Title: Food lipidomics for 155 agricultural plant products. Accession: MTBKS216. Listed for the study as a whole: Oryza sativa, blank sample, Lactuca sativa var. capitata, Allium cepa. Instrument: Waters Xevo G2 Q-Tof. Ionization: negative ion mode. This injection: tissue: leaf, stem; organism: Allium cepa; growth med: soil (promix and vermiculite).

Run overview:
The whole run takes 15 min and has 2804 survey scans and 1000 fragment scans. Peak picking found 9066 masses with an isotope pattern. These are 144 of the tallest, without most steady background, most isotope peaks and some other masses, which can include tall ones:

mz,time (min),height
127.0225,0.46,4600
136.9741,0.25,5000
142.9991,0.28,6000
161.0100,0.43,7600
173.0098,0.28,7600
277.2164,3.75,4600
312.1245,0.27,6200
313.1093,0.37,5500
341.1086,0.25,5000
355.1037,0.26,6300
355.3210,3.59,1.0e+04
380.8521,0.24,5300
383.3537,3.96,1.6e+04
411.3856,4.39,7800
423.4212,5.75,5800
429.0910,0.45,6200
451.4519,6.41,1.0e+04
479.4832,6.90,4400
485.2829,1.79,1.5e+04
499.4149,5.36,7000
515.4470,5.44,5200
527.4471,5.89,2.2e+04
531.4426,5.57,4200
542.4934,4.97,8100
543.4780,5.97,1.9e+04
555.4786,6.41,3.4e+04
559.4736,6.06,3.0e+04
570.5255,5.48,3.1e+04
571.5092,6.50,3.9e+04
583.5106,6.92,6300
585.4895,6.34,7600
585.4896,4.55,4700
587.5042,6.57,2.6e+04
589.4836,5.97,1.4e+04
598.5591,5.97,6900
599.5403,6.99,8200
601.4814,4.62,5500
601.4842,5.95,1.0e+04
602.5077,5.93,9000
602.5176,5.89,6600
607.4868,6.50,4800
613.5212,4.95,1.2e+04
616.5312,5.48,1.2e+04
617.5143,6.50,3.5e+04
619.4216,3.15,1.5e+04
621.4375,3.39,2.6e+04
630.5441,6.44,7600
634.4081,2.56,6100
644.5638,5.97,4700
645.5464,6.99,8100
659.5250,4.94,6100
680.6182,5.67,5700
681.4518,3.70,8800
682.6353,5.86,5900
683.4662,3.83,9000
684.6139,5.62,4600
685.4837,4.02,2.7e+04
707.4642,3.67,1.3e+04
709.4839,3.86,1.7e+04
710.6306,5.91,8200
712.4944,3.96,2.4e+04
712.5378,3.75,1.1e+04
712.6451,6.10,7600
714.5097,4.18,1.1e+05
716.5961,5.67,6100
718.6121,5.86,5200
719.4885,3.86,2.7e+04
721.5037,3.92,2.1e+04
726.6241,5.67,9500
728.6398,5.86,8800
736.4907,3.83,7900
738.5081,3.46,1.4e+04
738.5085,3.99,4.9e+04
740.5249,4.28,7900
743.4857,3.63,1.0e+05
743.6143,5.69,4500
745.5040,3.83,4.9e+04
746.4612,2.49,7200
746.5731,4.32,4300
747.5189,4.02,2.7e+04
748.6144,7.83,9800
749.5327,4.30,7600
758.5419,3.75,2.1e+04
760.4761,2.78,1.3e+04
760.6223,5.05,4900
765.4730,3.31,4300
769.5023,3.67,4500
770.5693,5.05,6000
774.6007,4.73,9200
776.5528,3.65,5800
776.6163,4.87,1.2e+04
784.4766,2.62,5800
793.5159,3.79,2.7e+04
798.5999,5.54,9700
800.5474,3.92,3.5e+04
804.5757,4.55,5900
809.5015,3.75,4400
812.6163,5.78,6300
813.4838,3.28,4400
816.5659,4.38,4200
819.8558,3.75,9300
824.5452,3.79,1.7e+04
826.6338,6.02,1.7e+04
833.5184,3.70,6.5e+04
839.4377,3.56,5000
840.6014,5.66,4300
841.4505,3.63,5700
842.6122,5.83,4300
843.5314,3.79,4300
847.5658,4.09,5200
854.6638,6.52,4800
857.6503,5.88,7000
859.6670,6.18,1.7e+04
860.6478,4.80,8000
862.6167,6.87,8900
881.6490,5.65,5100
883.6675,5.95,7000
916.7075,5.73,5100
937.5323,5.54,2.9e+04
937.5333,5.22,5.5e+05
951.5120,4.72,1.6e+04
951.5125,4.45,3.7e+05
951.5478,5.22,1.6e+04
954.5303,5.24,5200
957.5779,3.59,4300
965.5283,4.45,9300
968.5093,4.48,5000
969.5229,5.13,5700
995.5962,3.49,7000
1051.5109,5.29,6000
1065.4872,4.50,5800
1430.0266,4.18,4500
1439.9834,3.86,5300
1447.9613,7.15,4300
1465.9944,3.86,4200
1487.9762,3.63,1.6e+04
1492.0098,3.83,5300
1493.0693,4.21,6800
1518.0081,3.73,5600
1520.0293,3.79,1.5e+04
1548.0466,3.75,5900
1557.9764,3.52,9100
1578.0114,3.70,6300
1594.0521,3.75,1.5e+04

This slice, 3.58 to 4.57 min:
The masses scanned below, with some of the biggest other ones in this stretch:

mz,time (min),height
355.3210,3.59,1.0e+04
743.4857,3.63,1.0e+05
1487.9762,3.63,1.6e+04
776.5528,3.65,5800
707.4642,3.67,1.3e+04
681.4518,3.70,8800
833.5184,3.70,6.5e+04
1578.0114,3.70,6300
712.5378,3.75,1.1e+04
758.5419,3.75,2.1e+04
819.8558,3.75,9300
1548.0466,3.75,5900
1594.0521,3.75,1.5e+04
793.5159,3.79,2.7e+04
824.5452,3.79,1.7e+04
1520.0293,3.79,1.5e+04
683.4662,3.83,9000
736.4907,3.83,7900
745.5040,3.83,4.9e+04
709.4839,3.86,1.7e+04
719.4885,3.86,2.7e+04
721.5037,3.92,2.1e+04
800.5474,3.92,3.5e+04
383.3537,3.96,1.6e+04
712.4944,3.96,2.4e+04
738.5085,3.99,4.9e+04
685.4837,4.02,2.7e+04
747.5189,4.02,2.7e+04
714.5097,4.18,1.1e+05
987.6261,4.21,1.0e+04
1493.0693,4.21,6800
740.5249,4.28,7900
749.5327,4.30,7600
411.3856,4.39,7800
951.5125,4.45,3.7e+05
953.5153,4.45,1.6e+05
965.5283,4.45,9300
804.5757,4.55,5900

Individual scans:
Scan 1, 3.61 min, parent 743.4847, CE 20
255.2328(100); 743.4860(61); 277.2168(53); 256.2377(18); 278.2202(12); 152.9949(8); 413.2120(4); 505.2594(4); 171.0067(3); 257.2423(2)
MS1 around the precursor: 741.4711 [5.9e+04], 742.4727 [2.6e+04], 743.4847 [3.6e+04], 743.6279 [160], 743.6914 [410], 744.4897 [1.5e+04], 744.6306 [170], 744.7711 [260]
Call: The fragments point to phosphatidylglycerol (or its isomer BMP): PG 16:0_18:3, C40H73O10P, [M-H]-.
Annotated peaks:
- 152.9949 = C3H6O5P-
- 255.2328 = C16H31O2-
- 277.2168 = C18H29O2-
- 413.2120 = C21H34O6P-
- 743.4860 = C40H72O10P- precursor

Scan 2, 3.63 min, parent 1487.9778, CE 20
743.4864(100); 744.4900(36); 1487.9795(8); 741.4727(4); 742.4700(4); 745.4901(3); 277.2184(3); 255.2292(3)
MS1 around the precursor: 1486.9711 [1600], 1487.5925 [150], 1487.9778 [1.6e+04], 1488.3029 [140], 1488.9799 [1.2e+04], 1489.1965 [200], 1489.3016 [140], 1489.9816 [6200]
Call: Elutes with scan 1, and together they fit one molecule, C40H73O10P, as [M-H]- there and [2M-H]- here. So this ion is probably C80H145O20P2-.

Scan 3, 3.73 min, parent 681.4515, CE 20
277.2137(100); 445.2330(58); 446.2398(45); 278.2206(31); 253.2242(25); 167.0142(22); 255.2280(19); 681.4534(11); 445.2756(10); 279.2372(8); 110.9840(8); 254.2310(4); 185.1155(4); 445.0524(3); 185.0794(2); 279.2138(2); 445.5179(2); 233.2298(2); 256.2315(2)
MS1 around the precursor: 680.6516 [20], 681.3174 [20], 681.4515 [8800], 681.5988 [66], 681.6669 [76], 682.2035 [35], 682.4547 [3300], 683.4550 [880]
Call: Ion formula C38H66O8P-; adduct and structure open. A better scan would help confirm this. Much of the strong signal is not assigned to this ion.

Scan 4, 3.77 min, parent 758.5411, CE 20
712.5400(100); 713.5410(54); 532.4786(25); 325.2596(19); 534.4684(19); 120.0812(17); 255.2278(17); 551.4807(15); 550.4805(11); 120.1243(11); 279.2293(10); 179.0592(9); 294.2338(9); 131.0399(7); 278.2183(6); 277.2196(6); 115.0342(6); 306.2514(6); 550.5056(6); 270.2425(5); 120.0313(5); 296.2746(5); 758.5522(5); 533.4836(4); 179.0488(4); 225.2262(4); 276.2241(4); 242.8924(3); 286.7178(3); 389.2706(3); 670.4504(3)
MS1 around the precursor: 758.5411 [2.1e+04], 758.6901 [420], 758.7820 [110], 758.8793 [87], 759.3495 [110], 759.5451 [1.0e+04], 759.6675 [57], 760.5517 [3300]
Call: Best ion formula, uncertain: C41H76NO11-. (p = 0.84).
Annotated peaks:
- 120.0313 = C3H6NO4-
- 120.0812 = C8H10N-
- 179.0488 = C13H7O-
- 270.2425 = C16H32NO2-
- 277.2196 = C18H29O2-
- 532.4786 = C34H62NO3-
- 550.4805 = C34H64NO4-
- 551.4807 = C38H63O2-
- 712.5400 = C40H74NO9- loss of CH2O2

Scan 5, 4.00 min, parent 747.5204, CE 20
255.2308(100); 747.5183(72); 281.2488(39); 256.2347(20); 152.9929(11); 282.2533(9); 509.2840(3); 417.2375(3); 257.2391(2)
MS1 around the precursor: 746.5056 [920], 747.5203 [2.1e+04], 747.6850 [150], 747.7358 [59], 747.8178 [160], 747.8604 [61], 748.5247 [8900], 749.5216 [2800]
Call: Best ion formula, uncertain: C40H76O10P-.
Annotated peaks:
- 255.2308 = C16H31O2-
- 281.2488 = C18H33O2-
- 747.5183 = C40H76O10P- precursor

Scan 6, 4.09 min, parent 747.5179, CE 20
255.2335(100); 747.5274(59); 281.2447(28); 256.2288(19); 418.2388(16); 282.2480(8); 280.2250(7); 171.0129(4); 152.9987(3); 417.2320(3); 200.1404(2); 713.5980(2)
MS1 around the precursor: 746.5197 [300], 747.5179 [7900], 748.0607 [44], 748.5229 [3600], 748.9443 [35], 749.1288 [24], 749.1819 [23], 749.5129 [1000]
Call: No confident formula. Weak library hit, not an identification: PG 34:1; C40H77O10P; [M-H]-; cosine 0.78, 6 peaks.

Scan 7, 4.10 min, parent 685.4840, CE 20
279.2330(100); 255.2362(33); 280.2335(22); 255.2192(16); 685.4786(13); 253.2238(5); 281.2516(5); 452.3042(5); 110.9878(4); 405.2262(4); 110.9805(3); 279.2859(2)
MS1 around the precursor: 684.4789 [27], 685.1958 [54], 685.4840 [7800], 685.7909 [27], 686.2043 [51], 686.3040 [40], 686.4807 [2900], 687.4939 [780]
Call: Likely formula C38H71O8P ([M-H]-, ion C38H70O8P-). (p = 0.92). Likely class: Glycerophospholipids. A better scan would help confirm this.
Annotated peaks:
- 279.2330 = C18H31O2-
- 281.2516 = C18H33O2-
- 685.4786 = C38H70O8P- precursor

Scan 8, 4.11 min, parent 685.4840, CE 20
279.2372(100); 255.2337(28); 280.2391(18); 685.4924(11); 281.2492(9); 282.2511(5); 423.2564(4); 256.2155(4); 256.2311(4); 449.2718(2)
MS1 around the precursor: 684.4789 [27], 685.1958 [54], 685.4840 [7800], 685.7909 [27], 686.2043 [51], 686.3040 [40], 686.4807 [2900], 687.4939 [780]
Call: Likely formula C38H71O8P ([M-H]-, ion C38H70O8P-). Much of the strong signal is not assigned to this ion.

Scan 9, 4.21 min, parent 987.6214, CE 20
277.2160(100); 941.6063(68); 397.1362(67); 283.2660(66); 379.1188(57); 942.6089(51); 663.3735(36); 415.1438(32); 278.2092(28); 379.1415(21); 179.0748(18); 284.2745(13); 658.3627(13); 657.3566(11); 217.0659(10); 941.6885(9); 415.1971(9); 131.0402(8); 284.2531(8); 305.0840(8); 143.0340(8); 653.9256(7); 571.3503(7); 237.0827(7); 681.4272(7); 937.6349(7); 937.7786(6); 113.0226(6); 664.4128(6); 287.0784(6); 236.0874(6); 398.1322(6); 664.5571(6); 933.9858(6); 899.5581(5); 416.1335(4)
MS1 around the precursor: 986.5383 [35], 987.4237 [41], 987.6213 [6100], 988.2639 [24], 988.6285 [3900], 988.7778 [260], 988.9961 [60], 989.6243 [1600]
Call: A weak lead: PI 42:4, C51H91O13P, [M+HCOO]-. (p = 0.59).
Annotated peaks:
- 143.0340 = C6H7O4-
- 217.0659 = C16H9O-
- 277.2160 = C18H29O2-
- 283.2660 = C18H35O2-
- 287.0784 = C12H15O8-
- 305.0840 = C19H13O4-
- 415.1971 = C20H31O9-
- 571.3503 = C30H51O10-
- 657.3566 = C30H58O13P-
- 681.4272 = C37H61O11-
- 899.5581 = C48H84O13P- loss of C4H8O2
- 941.6063 = C51H90O13P- loss of CH2O2

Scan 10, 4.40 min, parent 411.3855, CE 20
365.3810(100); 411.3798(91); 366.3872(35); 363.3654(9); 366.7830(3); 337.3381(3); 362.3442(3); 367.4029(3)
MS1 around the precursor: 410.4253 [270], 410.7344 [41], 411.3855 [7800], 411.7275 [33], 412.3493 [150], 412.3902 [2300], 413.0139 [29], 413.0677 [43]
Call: [M-H]-, C26H52O3, CCCCCCCCCCCCCCCCCCCCCCCCC(O)C(=O)O, 2-Hydroxycerotic acid [level 2] The spectrum does not place double bonds or branches. Compound class: Lipids and lipid-like molecules / Fatty Acyls.
Annotated peaks:
- 363.3654 = C25H47O- loss of CH4O2
- 365.3810 = C25H49O- loss of CH2O2
- 411.3798 = C26H51O3- precursor

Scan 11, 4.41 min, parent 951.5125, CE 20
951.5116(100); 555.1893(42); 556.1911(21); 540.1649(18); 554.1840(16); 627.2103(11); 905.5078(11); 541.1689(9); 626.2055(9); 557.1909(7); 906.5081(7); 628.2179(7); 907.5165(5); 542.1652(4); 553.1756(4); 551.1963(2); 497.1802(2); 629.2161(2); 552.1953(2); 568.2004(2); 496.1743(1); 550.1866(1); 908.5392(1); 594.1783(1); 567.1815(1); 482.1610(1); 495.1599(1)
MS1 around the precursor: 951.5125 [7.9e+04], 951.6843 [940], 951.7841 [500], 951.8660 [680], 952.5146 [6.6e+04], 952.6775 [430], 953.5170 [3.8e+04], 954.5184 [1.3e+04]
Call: Losses from the precursor: CO2 to 907.5165, CH2O2 to 905.5078. No confident formula. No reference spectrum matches.

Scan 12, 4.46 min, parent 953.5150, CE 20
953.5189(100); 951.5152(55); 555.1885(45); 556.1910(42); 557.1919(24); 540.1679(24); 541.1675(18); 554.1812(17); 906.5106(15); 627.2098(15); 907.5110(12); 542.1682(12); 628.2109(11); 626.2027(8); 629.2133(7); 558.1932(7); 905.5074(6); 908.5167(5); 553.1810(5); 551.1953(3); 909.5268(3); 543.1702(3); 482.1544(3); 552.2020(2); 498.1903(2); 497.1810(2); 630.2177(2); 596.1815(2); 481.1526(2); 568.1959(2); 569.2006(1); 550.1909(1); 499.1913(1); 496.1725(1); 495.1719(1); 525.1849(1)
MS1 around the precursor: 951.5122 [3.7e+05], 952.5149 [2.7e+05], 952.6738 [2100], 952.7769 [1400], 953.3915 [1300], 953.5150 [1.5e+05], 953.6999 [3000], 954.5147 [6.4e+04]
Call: Losses from the precursor: CH2O2 to 907.5110, CH4S to 905.5074. No confident formula. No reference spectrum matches.

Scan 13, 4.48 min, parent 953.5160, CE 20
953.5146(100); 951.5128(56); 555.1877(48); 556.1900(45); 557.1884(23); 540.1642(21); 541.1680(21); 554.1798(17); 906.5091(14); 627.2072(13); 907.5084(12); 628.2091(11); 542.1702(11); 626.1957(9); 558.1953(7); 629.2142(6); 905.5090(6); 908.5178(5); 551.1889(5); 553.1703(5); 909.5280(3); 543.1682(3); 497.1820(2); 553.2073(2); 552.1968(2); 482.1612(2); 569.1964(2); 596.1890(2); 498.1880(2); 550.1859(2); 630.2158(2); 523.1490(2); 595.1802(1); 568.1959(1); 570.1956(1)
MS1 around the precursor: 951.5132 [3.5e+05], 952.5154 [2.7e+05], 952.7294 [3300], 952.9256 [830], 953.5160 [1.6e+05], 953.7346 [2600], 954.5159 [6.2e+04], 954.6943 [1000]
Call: Losses from the precursor: CH2O2 to 907.5084, CH4S to 905.5090. No confident formula. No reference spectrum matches.

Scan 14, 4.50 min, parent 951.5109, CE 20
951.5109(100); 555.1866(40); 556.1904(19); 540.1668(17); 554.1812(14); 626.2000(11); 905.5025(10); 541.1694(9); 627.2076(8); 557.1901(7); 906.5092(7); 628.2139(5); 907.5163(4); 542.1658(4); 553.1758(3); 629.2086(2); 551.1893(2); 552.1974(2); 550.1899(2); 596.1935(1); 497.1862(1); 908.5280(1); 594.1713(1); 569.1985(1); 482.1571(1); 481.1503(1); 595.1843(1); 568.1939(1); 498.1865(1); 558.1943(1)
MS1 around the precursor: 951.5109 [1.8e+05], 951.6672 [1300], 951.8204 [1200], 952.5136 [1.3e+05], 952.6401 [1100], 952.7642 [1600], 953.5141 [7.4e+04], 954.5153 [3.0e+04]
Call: Losses from the precursor: CO2 to 907.5163, CH2O2 to 905.5025. No confident formula. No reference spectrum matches.

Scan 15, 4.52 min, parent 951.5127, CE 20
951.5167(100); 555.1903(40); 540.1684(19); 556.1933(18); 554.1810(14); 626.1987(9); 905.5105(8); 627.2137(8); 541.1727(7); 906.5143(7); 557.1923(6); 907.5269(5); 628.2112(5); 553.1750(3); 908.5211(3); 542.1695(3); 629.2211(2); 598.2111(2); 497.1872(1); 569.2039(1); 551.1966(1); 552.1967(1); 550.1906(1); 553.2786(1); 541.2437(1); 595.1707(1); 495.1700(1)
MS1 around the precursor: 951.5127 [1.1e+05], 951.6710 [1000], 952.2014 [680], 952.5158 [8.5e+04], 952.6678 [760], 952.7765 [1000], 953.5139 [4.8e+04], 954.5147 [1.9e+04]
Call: Losses from the precursor: CO2 to 907.5269, CH2O2 to 905.5105. No confident formula. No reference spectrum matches.

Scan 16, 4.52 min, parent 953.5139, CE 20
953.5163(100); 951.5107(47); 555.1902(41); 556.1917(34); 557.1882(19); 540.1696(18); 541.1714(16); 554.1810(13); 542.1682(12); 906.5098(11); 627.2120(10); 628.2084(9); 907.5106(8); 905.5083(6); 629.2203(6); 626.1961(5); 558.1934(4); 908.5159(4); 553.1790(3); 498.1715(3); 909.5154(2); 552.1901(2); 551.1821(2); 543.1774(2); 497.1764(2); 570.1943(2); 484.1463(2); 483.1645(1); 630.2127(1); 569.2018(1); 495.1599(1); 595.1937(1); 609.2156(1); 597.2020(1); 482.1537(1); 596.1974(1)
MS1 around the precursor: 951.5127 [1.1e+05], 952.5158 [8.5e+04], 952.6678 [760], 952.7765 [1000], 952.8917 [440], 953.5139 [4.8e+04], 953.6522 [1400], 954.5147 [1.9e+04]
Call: Losses from the precursor: CH2O2 to 907.5106, CH4S to 905.5083. No confident formula. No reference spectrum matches.

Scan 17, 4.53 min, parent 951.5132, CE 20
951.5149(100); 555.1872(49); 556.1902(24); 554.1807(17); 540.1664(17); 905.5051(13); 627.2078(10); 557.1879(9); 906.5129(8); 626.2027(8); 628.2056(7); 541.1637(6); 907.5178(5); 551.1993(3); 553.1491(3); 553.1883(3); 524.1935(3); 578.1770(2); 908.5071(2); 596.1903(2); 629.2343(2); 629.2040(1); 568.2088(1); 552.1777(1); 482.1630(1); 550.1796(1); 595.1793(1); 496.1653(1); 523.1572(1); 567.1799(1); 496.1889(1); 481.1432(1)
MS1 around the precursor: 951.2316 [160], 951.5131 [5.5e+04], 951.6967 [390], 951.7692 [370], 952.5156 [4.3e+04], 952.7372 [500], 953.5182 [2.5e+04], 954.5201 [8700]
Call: Losses from the precursor: CO2 to 907.5178, CH2O2 to 905.5051. No confident formula. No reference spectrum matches.

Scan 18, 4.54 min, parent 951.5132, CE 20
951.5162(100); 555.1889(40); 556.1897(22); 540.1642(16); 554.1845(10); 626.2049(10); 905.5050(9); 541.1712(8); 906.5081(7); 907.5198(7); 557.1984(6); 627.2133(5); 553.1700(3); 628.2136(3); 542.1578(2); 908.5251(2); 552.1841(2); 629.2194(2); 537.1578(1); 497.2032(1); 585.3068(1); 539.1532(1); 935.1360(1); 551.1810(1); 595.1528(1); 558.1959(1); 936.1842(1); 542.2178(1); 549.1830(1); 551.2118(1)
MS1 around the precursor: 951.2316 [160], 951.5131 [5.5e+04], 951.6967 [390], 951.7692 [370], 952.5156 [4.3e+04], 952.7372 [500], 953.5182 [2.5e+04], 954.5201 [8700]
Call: Losses from the precursor: CO2 to 907.5198, CH2O2 to 905.5050. No confident formula. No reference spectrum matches.

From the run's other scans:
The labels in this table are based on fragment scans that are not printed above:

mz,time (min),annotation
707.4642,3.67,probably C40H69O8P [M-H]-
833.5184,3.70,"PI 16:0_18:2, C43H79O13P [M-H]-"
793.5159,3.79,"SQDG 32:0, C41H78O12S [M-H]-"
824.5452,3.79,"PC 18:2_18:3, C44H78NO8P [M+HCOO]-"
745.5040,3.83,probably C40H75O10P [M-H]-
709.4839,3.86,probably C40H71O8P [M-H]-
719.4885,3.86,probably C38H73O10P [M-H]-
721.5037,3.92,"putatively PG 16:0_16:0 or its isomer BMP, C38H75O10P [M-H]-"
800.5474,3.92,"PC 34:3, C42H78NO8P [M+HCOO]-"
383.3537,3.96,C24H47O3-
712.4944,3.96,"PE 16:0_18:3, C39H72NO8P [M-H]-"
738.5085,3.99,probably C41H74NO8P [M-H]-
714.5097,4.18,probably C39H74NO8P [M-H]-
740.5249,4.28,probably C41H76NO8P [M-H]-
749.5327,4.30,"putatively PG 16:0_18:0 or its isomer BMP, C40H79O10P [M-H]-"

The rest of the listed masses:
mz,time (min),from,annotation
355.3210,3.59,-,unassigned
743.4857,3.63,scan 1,"PG 16:0_18:3 or its isomer BMP, C40H73O10P [M-H]-"
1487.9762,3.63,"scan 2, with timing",probably [2M-H]- of the molecule that gives 743.4857 (PG 16:0_18:3 or its isomer BMP)
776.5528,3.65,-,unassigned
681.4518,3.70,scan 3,probably C38H66O8P- (the spectrum may be mixed)
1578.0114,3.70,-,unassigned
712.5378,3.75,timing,probably an in-source fragment of the molecule that gives 758.5419 (tentatively C41H76NO11-)
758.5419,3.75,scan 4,tentatively C41H76NO11-
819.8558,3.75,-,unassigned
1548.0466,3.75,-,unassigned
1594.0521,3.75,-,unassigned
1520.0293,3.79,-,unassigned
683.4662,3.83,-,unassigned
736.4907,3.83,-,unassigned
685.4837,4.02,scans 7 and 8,probably C38H71O8P [M-H]-
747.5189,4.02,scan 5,tentatively C40H76O10P-
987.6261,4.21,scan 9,"tentatively PI 42:4, C51H91O13P [M+HCOO]-"
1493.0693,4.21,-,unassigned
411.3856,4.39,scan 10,"putatively 2-Hydroxycerotic acid or an isomer, C26H52O3 [M-H]-"
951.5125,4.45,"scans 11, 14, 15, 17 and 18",unassigned
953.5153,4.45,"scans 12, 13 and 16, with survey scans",probably an isotope peak of 951.5125
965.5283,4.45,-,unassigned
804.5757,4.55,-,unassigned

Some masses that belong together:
- At 3.63 min, 2 masses probably come from one molecule, PG 16:0_18:3 or its isomer BMP (C40H73O10P): 743.4857 [M-H]- and 1487.9762 [2M-H]-.